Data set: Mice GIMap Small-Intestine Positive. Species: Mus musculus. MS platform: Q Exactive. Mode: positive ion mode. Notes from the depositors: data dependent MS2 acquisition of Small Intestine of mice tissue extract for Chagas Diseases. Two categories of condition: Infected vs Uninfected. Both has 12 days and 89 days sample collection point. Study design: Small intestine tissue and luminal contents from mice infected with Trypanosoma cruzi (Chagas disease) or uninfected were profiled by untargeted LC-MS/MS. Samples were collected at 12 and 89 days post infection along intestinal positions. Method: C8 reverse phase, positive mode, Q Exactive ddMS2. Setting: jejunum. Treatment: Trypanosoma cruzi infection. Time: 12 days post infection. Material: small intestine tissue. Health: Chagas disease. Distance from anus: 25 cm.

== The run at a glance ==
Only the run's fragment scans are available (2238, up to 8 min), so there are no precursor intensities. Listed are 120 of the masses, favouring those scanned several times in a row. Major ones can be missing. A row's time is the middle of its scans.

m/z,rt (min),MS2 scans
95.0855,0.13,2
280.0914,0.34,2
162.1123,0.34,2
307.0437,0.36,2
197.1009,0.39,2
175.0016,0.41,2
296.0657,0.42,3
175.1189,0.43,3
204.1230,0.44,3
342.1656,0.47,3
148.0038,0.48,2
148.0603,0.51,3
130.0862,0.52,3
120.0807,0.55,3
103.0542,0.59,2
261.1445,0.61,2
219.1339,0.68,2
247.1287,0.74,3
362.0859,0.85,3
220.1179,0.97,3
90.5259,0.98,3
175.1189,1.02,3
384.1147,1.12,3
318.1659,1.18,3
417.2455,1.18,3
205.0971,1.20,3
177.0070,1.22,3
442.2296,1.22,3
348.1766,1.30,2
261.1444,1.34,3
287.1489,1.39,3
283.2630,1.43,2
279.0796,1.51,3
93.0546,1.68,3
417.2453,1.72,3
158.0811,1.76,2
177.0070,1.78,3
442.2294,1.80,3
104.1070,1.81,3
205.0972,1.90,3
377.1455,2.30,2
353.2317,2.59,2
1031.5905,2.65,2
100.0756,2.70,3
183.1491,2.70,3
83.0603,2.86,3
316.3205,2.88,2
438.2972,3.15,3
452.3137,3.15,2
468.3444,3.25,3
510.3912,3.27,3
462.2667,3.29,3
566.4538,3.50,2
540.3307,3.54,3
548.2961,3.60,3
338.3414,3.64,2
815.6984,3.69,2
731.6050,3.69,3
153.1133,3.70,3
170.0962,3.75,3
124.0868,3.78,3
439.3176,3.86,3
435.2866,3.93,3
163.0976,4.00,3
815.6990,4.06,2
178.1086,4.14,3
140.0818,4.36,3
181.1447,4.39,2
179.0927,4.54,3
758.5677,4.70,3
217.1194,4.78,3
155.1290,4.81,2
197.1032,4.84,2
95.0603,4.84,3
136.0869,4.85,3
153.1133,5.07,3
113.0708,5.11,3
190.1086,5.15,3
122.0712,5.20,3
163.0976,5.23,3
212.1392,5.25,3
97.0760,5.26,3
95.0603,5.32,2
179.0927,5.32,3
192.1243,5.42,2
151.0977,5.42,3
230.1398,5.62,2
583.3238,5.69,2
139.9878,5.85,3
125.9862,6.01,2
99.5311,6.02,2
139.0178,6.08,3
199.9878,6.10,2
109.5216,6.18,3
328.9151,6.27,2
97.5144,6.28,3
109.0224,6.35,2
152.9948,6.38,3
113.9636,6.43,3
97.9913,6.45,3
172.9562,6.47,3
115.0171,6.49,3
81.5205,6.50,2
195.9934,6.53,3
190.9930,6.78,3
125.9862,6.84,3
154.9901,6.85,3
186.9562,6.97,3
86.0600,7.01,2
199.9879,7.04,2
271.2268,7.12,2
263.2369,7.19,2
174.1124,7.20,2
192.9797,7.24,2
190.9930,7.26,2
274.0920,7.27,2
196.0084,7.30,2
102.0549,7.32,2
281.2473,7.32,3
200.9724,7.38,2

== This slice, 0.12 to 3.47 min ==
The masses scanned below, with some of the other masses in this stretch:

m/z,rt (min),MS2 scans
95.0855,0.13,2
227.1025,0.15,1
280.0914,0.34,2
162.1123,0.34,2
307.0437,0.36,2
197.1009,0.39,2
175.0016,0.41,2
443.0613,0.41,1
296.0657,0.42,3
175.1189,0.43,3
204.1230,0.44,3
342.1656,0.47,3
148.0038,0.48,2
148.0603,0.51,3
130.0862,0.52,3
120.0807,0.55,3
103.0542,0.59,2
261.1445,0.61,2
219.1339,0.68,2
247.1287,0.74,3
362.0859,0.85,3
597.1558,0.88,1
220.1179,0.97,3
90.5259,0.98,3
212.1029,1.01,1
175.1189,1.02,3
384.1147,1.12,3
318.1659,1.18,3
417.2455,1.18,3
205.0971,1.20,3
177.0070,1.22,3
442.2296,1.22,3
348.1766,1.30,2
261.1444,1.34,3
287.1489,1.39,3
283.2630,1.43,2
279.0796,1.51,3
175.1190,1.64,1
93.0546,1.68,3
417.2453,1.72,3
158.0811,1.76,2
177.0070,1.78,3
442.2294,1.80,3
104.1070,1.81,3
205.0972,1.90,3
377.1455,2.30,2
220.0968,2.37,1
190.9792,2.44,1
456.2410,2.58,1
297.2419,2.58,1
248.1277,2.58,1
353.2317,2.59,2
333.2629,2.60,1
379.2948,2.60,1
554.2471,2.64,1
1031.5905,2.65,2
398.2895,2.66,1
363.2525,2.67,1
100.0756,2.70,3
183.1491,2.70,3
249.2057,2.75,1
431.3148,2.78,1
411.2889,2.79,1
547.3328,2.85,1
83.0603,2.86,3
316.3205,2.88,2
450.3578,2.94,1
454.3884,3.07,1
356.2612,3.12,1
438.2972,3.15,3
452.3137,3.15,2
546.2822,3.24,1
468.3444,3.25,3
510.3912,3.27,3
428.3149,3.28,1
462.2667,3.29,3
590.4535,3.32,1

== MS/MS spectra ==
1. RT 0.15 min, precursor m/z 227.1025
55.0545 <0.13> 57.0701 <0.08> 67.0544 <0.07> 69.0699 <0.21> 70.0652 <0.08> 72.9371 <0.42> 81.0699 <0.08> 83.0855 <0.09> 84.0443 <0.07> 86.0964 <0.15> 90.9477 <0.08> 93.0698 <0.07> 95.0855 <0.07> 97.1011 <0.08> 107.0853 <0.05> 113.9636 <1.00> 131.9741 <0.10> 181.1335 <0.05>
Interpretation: The ion is C10H15N2O4+. Another ion of the same compound would help confirm this. Some main peaks are unassigned, so the spectrum may be mixed.

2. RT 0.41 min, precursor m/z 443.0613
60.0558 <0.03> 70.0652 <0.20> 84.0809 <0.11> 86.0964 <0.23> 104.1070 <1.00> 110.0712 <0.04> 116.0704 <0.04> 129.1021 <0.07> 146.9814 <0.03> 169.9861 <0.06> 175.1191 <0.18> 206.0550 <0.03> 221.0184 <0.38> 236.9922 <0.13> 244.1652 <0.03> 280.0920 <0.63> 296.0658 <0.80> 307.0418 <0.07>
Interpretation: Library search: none. No confident formula. Low-mass fragments fit 129.1021 C6H13N2O+, 104.1070 C5H14NO+, 86.0964 C5H12N+, 84.0809 C5H10N+, 70.0652 C4H8N+. Possible markers: 104.1070 (choline), 70.0652 (proline immonium).

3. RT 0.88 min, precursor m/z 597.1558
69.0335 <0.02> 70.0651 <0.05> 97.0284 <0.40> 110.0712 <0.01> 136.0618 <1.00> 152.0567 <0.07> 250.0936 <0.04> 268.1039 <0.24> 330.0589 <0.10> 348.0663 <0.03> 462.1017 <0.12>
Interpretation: [M+H]+ of C20H25N10O10P; a weak lead is Nc1ncnc2c1ncn2C1OC(COP(=O)(O)OC2C(CO)OC(n3cnc4c(N)ncnc43)C2O)C(O)C1O or something close to it. Class: Purine nucleotides.
Structure candidates for C20H25N10O10P [M+H]+, most likely first:
- Nc1ncnc2c1ncn2C1OC(COP(=O)(O)OC2C(CO)OC(n3cnc4c(N)ncnc43)C2O)C(O)C1O (0.32)
- Nc1ncnc2c1ncn2C1OC(COP(=O)(O)OC2C(O)C(CO)OC2n2cnc3c(N)ncnc32)C(O)C1O (0.10)
- Nc1ncnc2c1ncn2C1OC(COP(=O)(O)OCC2OC(n3cnc4c(N)ncnc43)C(O)C2O)C(O)C1O (0.04)
- COC1OC(n2cnc3c(N)ncnc32)C(O)C1OP(=O)(O)OCC1OC(n2cnc3c(N)ncnc32)C(O)C1O (0.04)
- something else (0.50)
Annotated peaks:
- m/z 250.0936 C10H12N5O3+
- m/z 152.0567 C5H6N5O+
- m/z 136.0618 C5H6N5+
- m/z 97.0284 C5H5O2+
- m/z 70.0651 C4H8N+

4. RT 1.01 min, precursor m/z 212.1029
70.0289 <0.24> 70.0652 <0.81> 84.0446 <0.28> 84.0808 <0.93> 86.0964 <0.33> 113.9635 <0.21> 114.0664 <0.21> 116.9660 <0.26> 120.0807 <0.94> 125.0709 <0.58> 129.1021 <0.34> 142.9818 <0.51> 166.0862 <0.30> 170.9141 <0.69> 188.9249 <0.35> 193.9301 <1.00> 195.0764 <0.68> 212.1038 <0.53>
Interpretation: The ion is C9H14N3O3+. A better scan would help confirm this.
Annotated peaks:
- m/z 212.1038 precursor
- m/z 195.0764 C9H11N2O3+ (loss of NH3)
- m/z 129.1021 C6H13N2O+ (loss of C3HNO2)
- m/z 125.0709 C6H9N2O+ (loss of C3H5NO2)
- m/z 120.0807 C8H10N+ (loss of CH4N2O3)
- m/z 114.0664 C4H8N3O+ (loss of C5H6O2)
- m/z 86.0964 C5H12N+ (loss of C4H2N2O3)
- m/z 84.0808 C5H10N+ (loss of C4H4N2O3)
- m/z 84.0446 C4H6NO+ (loss of C5H8N2O2)
- m/z 70.0652 C4H8N+ (loss of C5H6N2O3)
- m/z 70.0289 C3H4NO+ (loss of C6H10N2O2)

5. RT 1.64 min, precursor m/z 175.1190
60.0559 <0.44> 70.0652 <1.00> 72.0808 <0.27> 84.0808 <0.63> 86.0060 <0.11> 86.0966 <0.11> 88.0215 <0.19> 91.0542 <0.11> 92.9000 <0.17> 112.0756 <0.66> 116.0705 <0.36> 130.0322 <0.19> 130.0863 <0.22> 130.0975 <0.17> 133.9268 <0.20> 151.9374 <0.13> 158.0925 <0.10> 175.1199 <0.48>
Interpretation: C6H15N4O2+; most likely C6H14N4O2 as [M+H]+. No structure assigned. Class: Carboxylic acids and derivatives.
Structure candidates for C6H14N4O2 [M+H]+, most likely first:
- Arginine, NC(N)=NCCCC(N)C(=O)O (0.42)
- something else (0.58)
Annotated peaks:
- m/z 175.1199 precursor
- m/z 158.0925 C6H12N3O2+ (loss of NH3)
- m/z 130.0975 C5H12N3O+ (loss of CH3NO)
- m/z 116.0705 C5H10NO2+ (loss of CH5N3)
- m/z 86.0966 C5H12N+ (loss of CH3N3O2)
- m/z 84.0808 C5H10N+ (loss of CH5N3O2)
- m/z 72.0808 C4H10N+ (loss of C2H5N3O2)
- m/z 70.0652 C4H8N+ (loss of C2H7N3O2)

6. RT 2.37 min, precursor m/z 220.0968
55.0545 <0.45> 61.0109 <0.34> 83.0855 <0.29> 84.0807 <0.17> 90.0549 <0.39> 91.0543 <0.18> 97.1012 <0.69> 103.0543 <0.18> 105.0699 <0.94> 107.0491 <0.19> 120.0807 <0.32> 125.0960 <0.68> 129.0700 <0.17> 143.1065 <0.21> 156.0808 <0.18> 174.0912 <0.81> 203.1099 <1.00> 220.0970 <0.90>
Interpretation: The ion is C12H14NO3+. Class: Carboxylic acids and derivatives.
Annotated peaks:
- m/z 220.0970 precursor
- m/z 174.0912 C11H12NO+ (loss of CH2O2)
- m/z 156.0808 C11H10N+ (loss of CH2O2 + H2O)
- m/z 129.0700 C10H9+ (loss of C2H5NO3)
- m/z 120.0807 C8H10N+ (loss of C4H4O3)
- m/z 107.0491 C7H7O+ (loss of C5H7NO2)
- m/z 105.0699 C8H9+ (loss of C4H5NO3)
- m/z 103.0543 C8H7+ (loss of C4H7NO3)
- m/z 91.0543 C7H7+ (loss of C5H7NO3)
- m/z 90.0549 C3H8NO2+ (loss of C9H6O)
- m/z 84.0807 C5H10N+ (loss of C7H4O3)
- m/z 83.0855 C6H11+ (loss of C6H3NO3)
- m/z 55.0545 C4H7+ (loss of C8H7NO3)

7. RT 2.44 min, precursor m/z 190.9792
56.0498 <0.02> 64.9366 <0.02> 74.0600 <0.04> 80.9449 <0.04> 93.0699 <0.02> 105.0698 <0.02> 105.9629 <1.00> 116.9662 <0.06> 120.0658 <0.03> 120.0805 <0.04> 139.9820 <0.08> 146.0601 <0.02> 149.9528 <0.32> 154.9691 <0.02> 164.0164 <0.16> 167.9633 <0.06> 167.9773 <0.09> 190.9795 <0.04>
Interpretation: Reads as inorganic or metal-containing ion.

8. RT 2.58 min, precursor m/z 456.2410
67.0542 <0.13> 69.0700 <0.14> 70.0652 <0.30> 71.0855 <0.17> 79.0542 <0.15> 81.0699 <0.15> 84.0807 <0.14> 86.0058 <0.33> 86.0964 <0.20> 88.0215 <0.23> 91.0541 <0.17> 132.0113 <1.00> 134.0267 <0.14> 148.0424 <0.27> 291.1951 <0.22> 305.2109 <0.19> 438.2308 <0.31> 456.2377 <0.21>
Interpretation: Tentative composition C23H38NO6S+.
Annotated peaks:
- m/z 456.2377 precursor
- m/z 438.2308 C23H36NO5S+ (loss of H2O)
- m/z 305.2109 C19H29O3+ (loss of C4H9NO3S)
- m/z 291.1951 C18H27O3+ (loss of C5H11NO3S)
- m/z 148.0424 C5H10NO2S+
- m/z 134.0267 C4H8NO2S+
- m/z 132.0113 C4H6NO2S+
- m/z 91.0541 C7H7+
- m/z 88.0215 C3H6NS+
- m/z 86.0964 C5H12N+
- m/z 86.0058 C3H4NS+
- m/z 84.0807 C5H10N+
- m/z 81.0699 C6H9+
- m/z 79.0542 C6H7+
- m/z 71.0855 C5H11+
- m/z 70.0652 C4H8N+
- m/z 69.0700 C5H9+
- m/z 67.0542 C5H7+

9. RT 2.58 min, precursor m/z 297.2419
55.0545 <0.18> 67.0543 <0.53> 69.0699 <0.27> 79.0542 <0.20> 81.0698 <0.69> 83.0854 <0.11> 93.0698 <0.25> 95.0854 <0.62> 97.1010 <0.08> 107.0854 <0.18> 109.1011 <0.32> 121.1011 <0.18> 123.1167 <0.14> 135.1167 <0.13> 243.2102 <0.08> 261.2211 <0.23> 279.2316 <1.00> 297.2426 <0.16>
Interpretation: The ion is C18H33O3+.
Annotated peaks:
- m/z 297.2426 precursor
- m/z 279.2316 C18H31O2+ (loss of H2O)
- m/z 261.2211 C18H29O+ (loss of 2 H2O)
- m/z 243.2102 C18H27+ (loss of 3 H2O)
- m/z 135.1167 C10H15+ (loss of C8H18O3)
- m/z 123.1167 C9H15+ (loss of C9H18O3)
- m/z 121.1011 C9H13+ (loss of C9H20O3)
- m/z 109.1011 C8H13+ (loss of C10H20O3)
- m/z 107.0854 C8H11+ (loss of C10H22O3)
- m/z 97.1010 C7H13+
- m/z 95.0854 C7H11+
- m/z 93.0698 C7H9+
- m/z 83.0854 C6H11+
- m/z 81.0698 C6H9+
- m/z 79.0542 C6H7+
- m/z 69.0699 C5H9+
- m/z 67.0543 C5H7+
- m/z 55.0545 C4H7+

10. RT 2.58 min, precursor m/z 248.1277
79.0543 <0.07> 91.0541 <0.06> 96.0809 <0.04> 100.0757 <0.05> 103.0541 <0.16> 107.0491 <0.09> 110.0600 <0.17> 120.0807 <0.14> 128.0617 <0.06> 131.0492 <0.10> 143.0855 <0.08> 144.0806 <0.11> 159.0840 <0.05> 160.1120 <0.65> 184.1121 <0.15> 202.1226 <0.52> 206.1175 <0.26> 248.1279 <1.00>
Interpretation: C14H18NO3+; most likely C14H17NO3 as [M+H]+. No structure assigned. Class: Carboxylic acids and derivatives.
Structure candidates for C14H17NO3 [M+H]+, most likely first:
- 2-(4-oxopent-2-en-2-ylamino)-3-phenylpropanoic acid, CC(=O)C=C(C)NC(Cc1ccccc1)C(=O)O (0.44)
- something else (0.56)
Annotated peaks:
- m/z 248.1279 precursor
- m/z 206.1175 C12H16NO2+ (loss of C2H2O)
- m/z 202.1226 C13H16NO+ (loss of CH2O2)
- m/z 184.1121 C13H14N+ (loss of CH2O2 + H2O)
- m/z 160.1120 C11H14N+ (loss of C3H4O3)
- m/z 144.0806 C10H10N+ (loss of C4H8O3)
- m/z 143.0855 C11H11+ (loss of C3H7NO3)
- m/z 131.0492 C9H7O+ (loss of C5H11NO2)
- m/z 120.0807 C8H10N+ (loss of C6H8O3)
- m/z 110.0600 C6H8NO+ (loss of C8H10O2)
- m/z 107.0491 C7H7O+ (loss of C7H11NO2)
- m/z 103.0541 C8H7+ (loss of C6H11NO3)
- m/z 100.0757 C5H10NO+ (loss of C9H8O2)
- m/z 96.0809 C6H10N+ (loss of C8H8O3)
- m/z 91.0541 C7H7+ (loss of C7H11NO3)
- m/z 79.0543 C6H7+ (loss of C8H11NO3)

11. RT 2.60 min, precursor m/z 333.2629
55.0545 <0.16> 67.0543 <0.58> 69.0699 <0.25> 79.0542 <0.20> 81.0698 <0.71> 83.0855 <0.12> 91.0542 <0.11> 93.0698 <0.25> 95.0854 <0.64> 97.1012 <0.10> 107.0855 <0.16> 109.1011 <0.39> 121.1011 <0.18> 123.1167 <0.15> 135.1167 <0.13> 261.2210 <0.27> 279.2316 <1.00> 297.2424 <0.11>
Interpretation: C18H37O5+; most likely C18H36O5 as [M+H]+. No structure assigned. Class: Fatty Acyls.
Structure candidates for C18H36O5 [M+H]+, most likely first:
- CCCCCC(O)C(O)CC(O)CCCCCCCCC(=O)O (in silico) (0.05)
- 9,10,13-trihydroxystearic acid, CCCCCC(O)CCC(O)C(O)CCCCCCCC(=O)O (0.04)
- 9,12,13-trihydroxyoctadecanoic acid, CCCCCC(O)C(O)CCC(O)CCCCCCCC(=O)O (in silico) (0.03)
- something else (0.88)
Annotated peaks:
- m/z 297.2424 C18H33O3+ (loss of 2 H2O)
- m/z 279.2316 C18H31O2+ (loss of 3 H2O)
- m/z 261.2210 C18H29O+
- m/z 135.1167 C10H15+
- m/z 123.1167 C9H15+
- m/z 121.1011 C9H13+
- m/z 109.1011 C8H13+
- m/z 107.0855 C8H11+
- m/z 97.1012 C7H13+
- m/z 95.0854 C7H11+
- m/z 93.0698 C7H9+
- m/z 91.0542 C7H7+
- m/z 83.0855 C6H11+
- m/z 81.0698 C6H9+
- m/z 79.0542 C6H7+
- m/z 69.0699 C5H9+
- m/z 67.0543 C5H7+
- m/z 55.0545 C4H7+

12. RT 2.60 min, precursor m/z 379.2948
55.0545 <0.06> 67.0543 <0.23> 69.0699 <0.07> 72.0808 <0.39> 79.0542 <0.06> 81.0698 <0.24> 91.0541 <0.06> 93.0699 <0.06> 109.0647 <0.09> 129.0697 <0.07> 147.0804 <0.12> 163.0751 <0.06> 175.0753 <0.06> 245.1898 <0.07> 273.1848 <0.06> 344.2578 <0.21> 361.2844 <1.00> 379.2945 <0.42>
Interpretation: C22H39N2O3+; most likely C22H38N2O3 as [M+H]+. No structure assigned.
Annotated peaks:
- m/z 379.2945 precursor
- m/z 361.2844 C22H37N2O2+ (loss of H2O)
- m/z 344.2578 C22H34NO2+ (loss of H2O + NH3)
- m/z 245.1898 C17H25O+ (loss of C5H14N2O2)
- m/z 175.0753 C11H11O2+
- m/z 163.0751 C10H11O2+
- m/z 147.0804 C10H11O+
- m/z 129.0697 C10H9+
- m/z 109.0647 C7H9O+
- m/z 93.0699 C7H9+
- m/z 91.0541 C7H7+
- m/z 81.0698 C6H9+
- m/z 79.0542 C6H7+
- m/z 72.0808 C4H10N+
- m/z 69.0699 C5H9+
- m/z 67.0543 C5H7+
- m/z 55.0545 C4H7+

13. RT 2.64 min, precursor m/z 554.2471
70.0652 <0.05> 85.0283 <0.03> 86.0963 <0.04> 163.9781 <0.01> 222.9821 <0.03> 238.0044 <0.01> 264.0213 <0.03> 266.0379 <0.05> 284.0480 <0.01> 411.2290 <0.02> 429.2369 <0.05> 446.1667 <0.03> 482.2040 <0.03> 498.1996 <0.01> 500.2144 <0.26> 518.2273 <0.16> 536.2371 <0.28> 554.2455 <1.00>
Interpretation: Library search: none. Formula candidates: C23H41ClN3O10+, score 0.18. Neutral losses: H2O to 536.2371, 2 H2O to 518.2273, 3 H2O to 500.2144. Low-mass fragments fit 86.0963 C5H12N+, 85.0283 C4H5O2+, 70.0652 C4H8N+. Possible markers: 70.0652 (proline immonium).

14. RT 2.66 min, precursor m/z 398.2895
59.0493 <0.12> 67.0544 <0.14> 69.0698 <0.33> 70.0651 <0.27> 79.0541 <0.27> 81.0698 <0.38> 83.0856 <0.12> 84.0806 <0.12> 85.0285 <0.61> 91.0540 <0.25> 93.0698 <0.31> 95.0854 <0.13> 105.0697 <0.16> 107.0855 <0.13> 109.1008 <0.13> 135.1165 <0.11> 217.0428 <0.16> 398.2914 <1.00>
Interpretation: [M+H]+ of CAR 15:2;O, C22H39NO5 (rule-based lipid annotation).
Annotated peaks:
- m/z 398.2914 precursor
- m/z 135.1165 C10H15+
- m/z 109.1008 C8H13+
- m/z 107.0855 C8H11+
- m/z 105.0697 C8H9+
- m/z 95.0854 C7H11+
- m/z 93.0698 C7H9+
- m/z 91.0540 C7H7+
- m/z 85.0285 C4H5O2+
- m/z 84.0806 C5H10N+
- m/z 83.0856 C6H11+
- m/z 81.0698 C6H9+
- m/z 79.0541 C6H7+
- m/z 70.0651 C4H8N+
- m/z 69.0698 C5H9+
- m/z 67.0544 C5H7+
- m/z 59.0493 C3H7O+

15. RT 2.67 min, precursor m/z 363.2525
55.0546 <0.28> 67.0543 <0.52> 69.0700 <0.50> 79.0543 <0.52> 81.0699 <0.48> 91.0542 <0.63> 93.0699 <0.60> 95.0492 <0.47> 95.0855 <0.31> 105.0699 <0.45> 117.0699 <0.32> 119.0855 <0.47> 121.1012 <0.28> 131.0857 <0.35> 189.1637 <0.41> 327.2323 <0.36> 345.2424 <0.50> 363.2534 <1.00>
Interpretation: The ion is C22H35O4+.
Annotated peaks:
- m/z 363.2534 precursor
- m/z 345.2424 C22H33O3+ (loss of H2O)
- m/z 327.2323 C22H31O2+ (loss of 2 H2O)
- m/z 189.1637 C14H21+ (loss of C8H14O4)
- m/z 131.0857 C10H11+
- m/z 121.1012 C9H13+
- m/z 119.0855 C9H11+
- m/z 117.0699 C9H9+
- m/z 105.0699 C8H9+
- m/z 95.0855 C7H11+
- m/z 95.0492 C6H7O+
- m/z 93.0699 C7H9+
- m/z 91.0542 C7H7+
- m/z 81.0699 C6H9+
- m/z 79.0543 C6H7+
- m/z 69.0700 C5H9+
- m/z 67.0543 C5H7+
- m/z 55.0546 C4H7+

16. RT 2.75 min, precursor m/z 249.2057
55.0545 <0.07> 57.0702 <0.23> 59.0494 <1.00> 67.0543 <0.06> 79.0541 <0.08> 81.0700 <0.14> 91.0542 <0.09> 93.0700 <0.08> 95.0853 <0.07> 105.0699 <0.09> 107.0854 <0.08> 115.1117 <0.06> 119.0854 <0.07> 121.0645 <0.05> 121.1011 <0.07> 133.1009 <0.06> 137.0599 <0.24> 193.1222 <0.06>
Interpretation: C13H29O4+; most likely C13H28O4 as [M+H]+. No structure assigned.
Structure candidates for C13H28O4 [M+H]+, most likely first:
- 2-[2-(2-butoxypropoxy)propoxy]propan-1-ol, CCCCOC(C)COC(C)COC(C)CO (0.06)
- 3-[3-(3-butoxypropoxy)propoxy]propan-1-ol, CCCCOCCCOCCCOCCCO (0.06)
- something else (0.88)
Annotated peaks:
- m/z 133.1009 C10H13+
- m/z 121.1011 C9H13+
- m/z 119.0854 C9H11+
- m/z 115.1117 C7H15O+ (loss of C6H14O3)
- m/z 107.0854 C8H11+
- m/z 105.0699 C8H9+
- m/z 95.0853 C7H11+
- m/z 93.0700 C7H9+
- m/z 91.0542 C7H7+
- m/z 81.0700 C6H9+
- m/z 79.0541 C6H7+
- m/z 67.0543 C5H7+
- m/z 59.0494 C3H7O+ (loss of C10H22O3)
- m/z 57.0702 C4H9+ (loss of C9H20O4)
- m/z 55.0545 C4H7+

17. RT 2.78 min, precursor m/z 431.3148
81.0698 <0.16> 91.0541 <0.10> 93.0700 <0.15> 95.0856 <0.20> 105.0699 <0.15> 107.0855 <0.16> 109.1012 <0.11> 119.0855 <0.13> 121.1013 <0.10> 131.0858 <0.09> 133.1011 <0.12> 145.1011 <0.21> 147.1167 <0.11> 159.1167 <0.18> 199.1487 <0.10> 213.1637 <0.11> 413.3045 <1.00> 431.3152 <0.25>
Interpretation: The ion is C27H43O4+.
Annotated peaks:
- m/z 431.3152 precursor
- m/z 413.3045 C27H41O3+ (loss of H2O)
- m/z 213.1637 C16H21+
- m/z 199.1487 C15H19+
- m/z 159.1167 C12H15+
- m/z 147.1167 C11H15+
- m/z 145.1011 C11H13+
- m/z 133.1011 C10H13+
- m/z 131.0858 C10H11+
- m/z 121.1013 C9H13+
- m/z 119.0855 C9H11+
- m/z 109.1012 C8H13+
- m/z 107.0855 C8H11+
- m/z 105.0699 C8H9+
- m/z 95.0856 C7H11+
- m/z 93.0700 C7H9+
- m/z 91.0541 C7H7+
- m/z 81.0698 C6H9+

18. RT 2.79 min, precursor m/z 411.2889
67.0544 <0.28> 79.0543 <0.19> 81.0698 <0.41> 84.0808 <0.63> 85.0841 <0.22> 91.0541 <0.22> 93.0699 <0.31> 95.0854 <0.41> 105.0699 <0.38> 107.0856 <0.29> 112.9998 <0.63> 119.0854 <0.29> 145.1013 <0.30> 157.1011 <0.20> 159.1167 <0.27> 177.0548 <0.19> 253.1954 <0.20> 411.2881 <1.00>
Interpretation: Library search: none. No confident formula. Low-mass fragments fit 159.1167 C12H15+, 157.1011 C12H13+, 145.1013 C11H13+, 119.0854 C9H11+, 107.0856 C8H11+, 105.0699 C8H9+, 95.0854 C7H11+, 93.0699 C7H9+, 91.0541 C7H7+, 84.0808 C5H10N+, 81.0698 C6H9+, 79.0543 C6H7+, 67.0544 C5H7+. Possible markers: 91.0541 (benzyl or tropylium), 84.0808 (lysine or pipecolate immonium).

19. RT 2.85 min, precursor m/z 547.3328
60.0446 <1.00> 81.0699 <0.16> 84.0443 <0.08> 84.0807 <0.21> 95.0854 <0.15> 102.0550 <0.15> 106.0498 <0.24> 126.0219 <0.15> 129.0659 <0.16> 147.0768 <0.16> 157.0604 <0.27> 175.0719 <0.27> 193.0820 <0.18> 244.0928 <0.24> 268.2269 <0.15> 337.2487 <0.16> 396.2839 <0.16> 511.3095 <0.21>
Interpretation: C25H47N4O9+; most likely C25H46N4O9 as [M+H]+. No structure assigned. Class: Polypeptides.
Structure candidates for C25H46N4O9 [M+H]+, most likely first:
- CCCCCCCCCCCCCC(=O)NCC(=O)NC(CO)C(=O)NC(CO)C(=O)NC(CO)C(=O)O (in silico) (0.15)
- something else (0.85)
Annotated peaks:
- m/z 337.2487 C19H33N2O3+
- m/z 268.2269 C16H30NO2+
- m/z 244.0928 C9H14N3O5+
- m/z 193.0820 C6H13N2O5+
- m/z 175.0719 C6H11N2O4+
- m/z 157.0604 C6H9N2O3+
- m/z 147.0768 C5H11N2O3+
- m/z 129.0659 C5H9N2O2+
- m/z 106.0498 C3H8NO3+
- m/z 102.0550 C4H8NO2+
- m/z 95.0854 C7H11+
- m/z 84.0807 C5H10N+
- m/z 84.0443 C4H6NO+
- m/z 81.0699 C6H9+
- m/z 60.0446 C2H6NO+

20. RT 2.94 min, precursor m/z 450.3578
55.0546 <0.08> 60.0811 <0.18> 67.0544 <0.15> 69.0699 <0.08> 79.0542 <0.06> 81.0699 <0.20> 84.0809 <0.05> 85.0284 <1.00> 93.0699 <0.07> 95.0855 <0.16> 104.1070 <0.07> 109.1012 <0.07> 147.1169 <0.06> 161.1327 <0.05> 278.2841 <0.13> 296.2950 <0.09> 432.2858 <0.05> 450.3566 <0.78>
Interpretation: The ion is C27H48NO4+. Class: Fatty Acyls.
Annotated peaks:
- m/z 450.3566 precursor
- m/z 296.2950 C19H38NO+ (loss of C8H10O3)
- m/z 278.2841 C19H36N+ (loss of C8H12O4)
- m/z 161.1327 C12H17+
- m/z 147.1169 C11H15+
- m/z 109.1012 C8H13+
- m/z 104.1070 C5H14NO+
- m/z 95.0855 C7H11+
- m/z 93.0699 C7H9+
- m/z 85.0284 C4H5O2+
- m/z 84.0809 C5H10N+
- m/z 81.0699 C6H9+
- m/z 79.0542 C6H7+
- m/z 69.0699 C5H9+
- m/z 67.0544 C5H7+
- m/z 60.0811 C3H10N+
- m/z 55.0546 C4H7+

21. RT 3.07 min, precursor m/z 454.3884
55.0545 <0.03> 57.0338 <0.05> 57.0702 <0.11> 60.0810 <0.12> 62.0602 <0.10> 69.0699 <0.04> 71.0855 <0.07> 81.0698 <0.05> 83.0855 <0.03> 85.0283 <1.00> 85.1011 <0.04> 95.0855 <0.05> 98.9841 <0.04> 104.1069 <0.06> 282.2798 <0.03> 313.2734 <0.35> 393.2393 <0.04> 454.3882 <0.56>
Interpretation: [M+H]+ of CAR 20:1, C27H51NO4 (rule-based lipid annotation).
Annotated peaks:
- m/z 454.3882 precursor
- m/z 313.2734 C19H37O3+ (loss of C8H15NO)
- m/z 104.1069 C5H14NO+
- m/z 95.0855 C7H11+
- m/z 85.0283 C4H5O2+
- m/z 81.0698 C6H9+
- m/z 71.0855 C5H11+
- m/z 69.0699 C5H9+
- m/z 62.0602 C2H8NO+
- m/z 60.0810 C3H10N+
- m/z 57.0702 C4H9+
- m/z 57.0338 C3H5O+

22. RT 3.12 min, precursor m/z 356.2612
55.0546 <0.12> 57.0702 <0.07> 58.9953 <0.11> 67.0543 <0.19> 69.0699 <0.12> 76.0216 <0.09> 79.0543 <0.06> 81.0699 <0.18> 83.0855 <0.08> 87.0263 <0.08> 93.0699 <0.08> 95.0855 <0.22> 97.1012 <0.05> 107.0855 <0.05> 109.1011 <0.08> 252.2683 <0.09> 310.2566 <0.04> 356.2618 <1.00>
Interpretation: Tentative composition C20H38NO2S+.
Structure candidates for C20H37NO2S [M+H]+, most likely first:
- CCCCCCCCC=CCCCCCCC1NC(C(=O)O)CS1 (in silico) (0.20)
- something else (0.80)
Annotated peaks:
- m/z 356.2618 precursor
- m/z 310.2566 C19H36NS+ (loss of CH2O2)
- m/z 252.2683 C17H34N+ (loss of C3H4O2S)
- m/z 109.1011 C8H13+
- m/z 107.0855 C8H11+
- m/z 97.1012 C7H13+
- m/z 95.0855 C7H11+
- m/z 93.0699 C7H9+
- m/z 87.0263 C4H7S+
- m/z 83.0855 C6H11+
- m/z 81.0699 C6H9+
- m/z 79.0543 C6H7+
- m/z 76.0216 C2H6NS+
- m/z 69.0699 C5H9+
- m/z 67.0543 C5H7+
- m/z 58.9953 C2H3S+
- m/z 57.0702 C4H9+
- m/z 55.0546 C4H7+

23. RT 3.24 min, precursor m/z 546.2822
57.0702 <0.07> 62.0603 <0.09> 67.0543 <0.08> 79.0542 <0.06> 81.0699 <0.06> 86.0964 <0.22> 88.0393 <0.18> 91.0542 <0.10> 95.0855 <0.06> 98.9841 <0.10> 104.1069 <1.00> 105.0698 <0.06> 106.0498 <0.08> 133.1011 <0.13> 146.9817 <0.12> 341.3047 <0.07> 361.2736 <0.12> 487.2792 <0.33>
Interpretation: Tentative composition C26H45NO9P+. The call may need more than this one scan.
Annotated peaks:
- m/z 361.2736 C23H37O3+ (loss of C3H8NO6P)
- m/z 341.3047 C21H41O3+
- m/z 133.1011 C10H13+
- m/z 106.0498 C3H8NO3+
- m/z 105.0698 C8H9+
- m/z 104.1069 C5H14NO+
- m/z 98.9841 H4O4P+
- m/z 95.0855 C7H11+
- m/z 91.0542 C7H7+
- m/z 88.0393 C3H6NO2+
- m/z 86.0964 C5H12N+
- m/z 81.0699 C6H9+
- m/z 79.0542 C6H7+
- m/z 67.0543 C5H7+
- m/z 62.0603 C2H8NO+
- m/z 57.0702 C4H9+

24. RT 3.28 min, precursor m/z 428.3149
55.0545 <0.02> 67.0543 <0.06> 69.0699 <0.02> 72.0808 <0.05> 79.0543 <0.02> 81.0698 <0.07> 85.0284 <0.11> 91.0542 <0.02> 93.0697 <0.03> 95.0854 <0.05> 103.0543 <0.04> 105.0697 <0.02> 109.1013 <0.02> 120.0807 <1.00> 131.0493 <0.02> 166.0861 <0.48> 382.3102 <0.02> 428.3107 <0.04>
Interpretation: Lipid FA 18:2 amide of phenylalanine (C27H41NO3, [M+H]+), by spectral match. Belongs to N-acyl amide.
Annotated peaks:
- m/z 428.3107 precursor
- m/z 382.3102 C26H40NO+ (loss of CH2O2)
- m/z 166.0861 C9H12NO2+
- m/z 131.0493 C9H7O+
- m/z 120.0807 C8H10N+
- m/z 109.1013 C8H13+
- m/z 105.0697 C8H9+
- m/z 103.0543 C8H7+
- m/z 95.0854 C7H11+
- m/z 93.0697 C7H9+
- m/z 91.0542 C7H7+
- m/z 81.0698 C6H9+
- m/z 79.0543 C6H7+
- m/z 69.0699 C5H9+
- m/z 67.0543 C5H7+
- m/z 55.0545 C4H7+

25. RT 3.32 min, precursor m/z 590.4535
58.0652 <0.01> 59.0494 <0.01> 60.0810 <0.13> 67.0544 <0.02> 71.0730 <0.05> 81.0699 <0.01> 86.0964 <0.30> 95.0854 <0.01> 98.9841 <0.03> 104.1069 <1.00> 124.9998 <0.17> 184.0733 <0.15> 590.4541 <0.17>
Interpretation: The ion is C32H65NO6P+.
Annotated peaks:
- m/z 590.4541 precursor
- m/z 184.0733 C5H15NO4P+
- m/z 124.9998 C2H6O4P+
- m/z 104.1069 C5H14NO+
- m/z 86.0964 C5H12N+
- m/z 60.0810 C3H10N+

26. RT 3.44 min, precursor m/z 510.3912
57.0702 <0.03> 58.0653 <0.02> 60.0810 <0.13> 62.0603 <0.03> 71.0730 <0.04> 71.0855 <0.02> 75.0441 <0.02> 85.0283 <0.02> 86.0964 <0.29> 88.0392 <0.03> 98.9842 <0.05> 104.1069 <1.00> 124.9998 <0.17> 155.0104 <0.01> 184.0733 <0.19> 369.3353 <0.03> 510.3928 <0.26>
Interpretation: C26H57NO6P+; most likely C26H56NO6P as [M+H]+. No structure assigned.
Annotated peaks:
- m/z 510.3928 precursor
- m/z 184.0733 C5H15NO4P+
- m/z 124.9998 C2H6O4P+
- m/z 104.1069 C5H14NO+
- m/z 98.9842 H4O4P+
- m/z 86.0964 C5H12N+
- m/z 60.0810 C3H10N+

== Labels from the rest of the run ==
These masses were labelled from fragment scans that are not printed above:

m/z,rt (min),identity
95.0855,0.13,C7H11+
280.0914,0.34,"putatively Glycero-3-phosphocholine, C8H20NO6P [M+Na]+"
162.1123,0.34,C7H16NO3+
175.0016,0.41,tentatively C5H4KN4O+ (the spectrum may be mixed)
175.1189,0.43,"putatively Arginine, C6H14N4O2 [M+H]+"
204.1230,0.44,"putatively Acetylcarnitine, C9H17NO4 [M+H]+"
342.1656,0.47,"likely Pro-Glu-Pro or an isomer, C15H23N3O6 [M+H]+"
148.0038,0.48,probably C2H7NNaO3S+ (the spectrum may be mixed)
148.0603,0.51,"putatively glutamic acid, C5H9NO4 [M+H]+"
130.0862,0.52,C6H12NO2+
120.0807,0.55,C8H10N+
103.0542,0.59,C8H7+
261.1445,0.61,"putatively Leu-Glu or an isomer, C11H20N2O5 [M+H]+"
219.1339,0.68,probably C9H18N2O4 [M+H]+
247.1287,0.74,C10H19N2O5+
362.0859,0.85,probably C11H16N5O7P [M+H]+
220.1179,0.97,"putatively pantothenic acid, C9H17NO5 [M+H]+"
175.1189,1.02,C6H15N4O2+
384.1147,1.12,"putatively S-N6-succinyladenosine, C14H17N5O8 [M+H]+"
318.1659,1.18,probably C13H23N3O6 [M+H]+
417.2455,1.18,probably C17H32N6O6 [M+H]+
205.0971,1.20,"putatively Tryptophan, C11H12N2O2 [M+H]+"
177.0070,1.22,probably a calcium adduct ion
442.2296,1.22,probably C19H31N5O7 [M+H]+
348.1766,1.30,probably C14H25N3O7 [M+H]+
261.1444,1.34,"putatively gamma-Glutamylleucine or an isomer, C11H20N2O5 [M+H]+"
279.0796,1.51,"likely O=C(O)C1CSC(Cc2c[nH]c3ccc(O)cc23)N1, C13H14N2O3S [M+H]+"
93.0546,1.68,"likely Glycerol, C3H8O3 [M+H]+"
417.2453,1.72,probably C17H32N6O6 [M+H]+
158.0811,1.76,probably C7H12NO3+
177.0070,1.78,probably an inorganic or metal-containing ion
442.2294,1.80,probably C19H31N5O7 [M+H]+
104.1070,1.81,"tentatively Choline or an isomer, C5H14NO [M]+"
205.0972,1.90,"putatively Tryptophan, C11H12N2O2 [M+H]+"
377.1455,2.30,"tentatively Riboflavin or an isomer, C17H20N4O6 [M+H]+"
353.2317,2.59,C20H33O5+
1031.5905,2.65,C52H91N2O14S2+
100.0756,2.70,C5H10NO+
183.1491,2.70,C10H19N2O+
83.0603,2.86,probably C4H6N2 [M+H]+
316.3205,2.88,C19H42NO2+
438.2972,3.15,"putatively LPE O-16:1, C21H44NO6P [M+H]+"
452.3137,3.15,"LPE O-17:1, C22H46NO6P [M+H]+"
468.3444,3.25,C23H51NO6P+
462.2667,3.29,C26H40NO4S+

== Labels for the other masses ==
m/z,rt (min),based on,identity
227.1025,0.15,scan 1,probably C10H15N2O4+ (the spectrum may be mixed)
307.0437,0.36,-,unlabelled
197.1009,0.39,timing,probably [M+Na]+ of the molecule that gives 175.1189 (putatively Arginine)
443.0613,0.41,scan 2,unlabelled
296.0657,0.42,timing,probably [M+K]+ of the molecule that gives 280.0914 (putatively Glycero-3-phosphocholine)
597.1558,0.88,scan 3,"tentatively Nc1ncnc2c1ncn2C1OC(COP(=O)(O)OC2C(CO)OC(n3cnc4c(N)ncnc43)C2O)C(O)C1O or an isomer, C20H25N10O10P [M+H]+"
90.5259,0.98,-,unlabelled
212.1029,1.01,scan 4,probably C9H14N3O3+
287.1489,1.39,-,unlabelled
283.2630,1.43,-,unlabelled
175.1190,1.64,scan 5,probably C6H14N4O2 [M+H]+
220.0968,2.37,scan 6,C12H14NO3+
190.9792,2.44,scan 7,probably an inorganic or metal-containing ion
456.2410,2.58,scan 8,tentatively C23H38NO6S+
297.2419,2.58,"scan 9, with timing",probably [M+H-2H2O]+ of the molecule that gives 333.2629 (C18H36O5)
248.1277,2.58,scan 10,probably C14H17NO3 [M+H]+
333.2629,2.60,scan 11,probably C18H36O5 [M+H]+
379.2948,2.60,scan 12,probably C22H38N2O3 [M+H]+
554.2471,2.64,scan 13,unlabelled
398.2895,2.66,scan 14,"CAR 15:2;O, C22H39NO5 [M+H]+"
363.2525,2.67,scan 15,C22H35O4+
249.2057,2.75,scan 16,probably C13H28O4 [M+H]+
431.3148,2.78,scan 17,C27H43O4+
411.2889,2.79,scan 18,unlabelled
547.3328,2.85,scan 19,probably C25H46N4O9 [M+H]+
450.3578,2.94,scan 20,C27H48NO4+
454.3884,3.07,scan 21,"CAR 20:1, C27H51NO4 [M+H]+"
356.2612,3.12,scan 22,tentatively C20H38NO2S+
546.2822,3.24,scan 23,tentatively C26H45NO9P+
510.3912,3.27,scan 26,probably C26H56NO6P [M+H]+
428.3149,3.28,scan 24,"putatively FA 18:2 amide of phenylalanine, C27H41NO3 [M+H]+"
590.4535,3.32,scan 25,C32H65NO6P+

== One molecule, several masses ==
- At 0.34 min, 2 masses probably come from one molecule, putatively Glycero-3-phosphocholine (C8H20NO6P): 280.0914 [M+Na]+ and 296.0657 [M+K]+.
- At 0.43 min, 2 masses probably come from one molecule, putatively Arginine (C6H14N4O2): 175.1189 [M+H]+ and 197.1009 [M+Na]+.
- At 2.60 min, 2 masses probably come from one molecule, C18H36O5: 333.2629 [M+H]+ and 297.2419 [M+H-2H2O]+.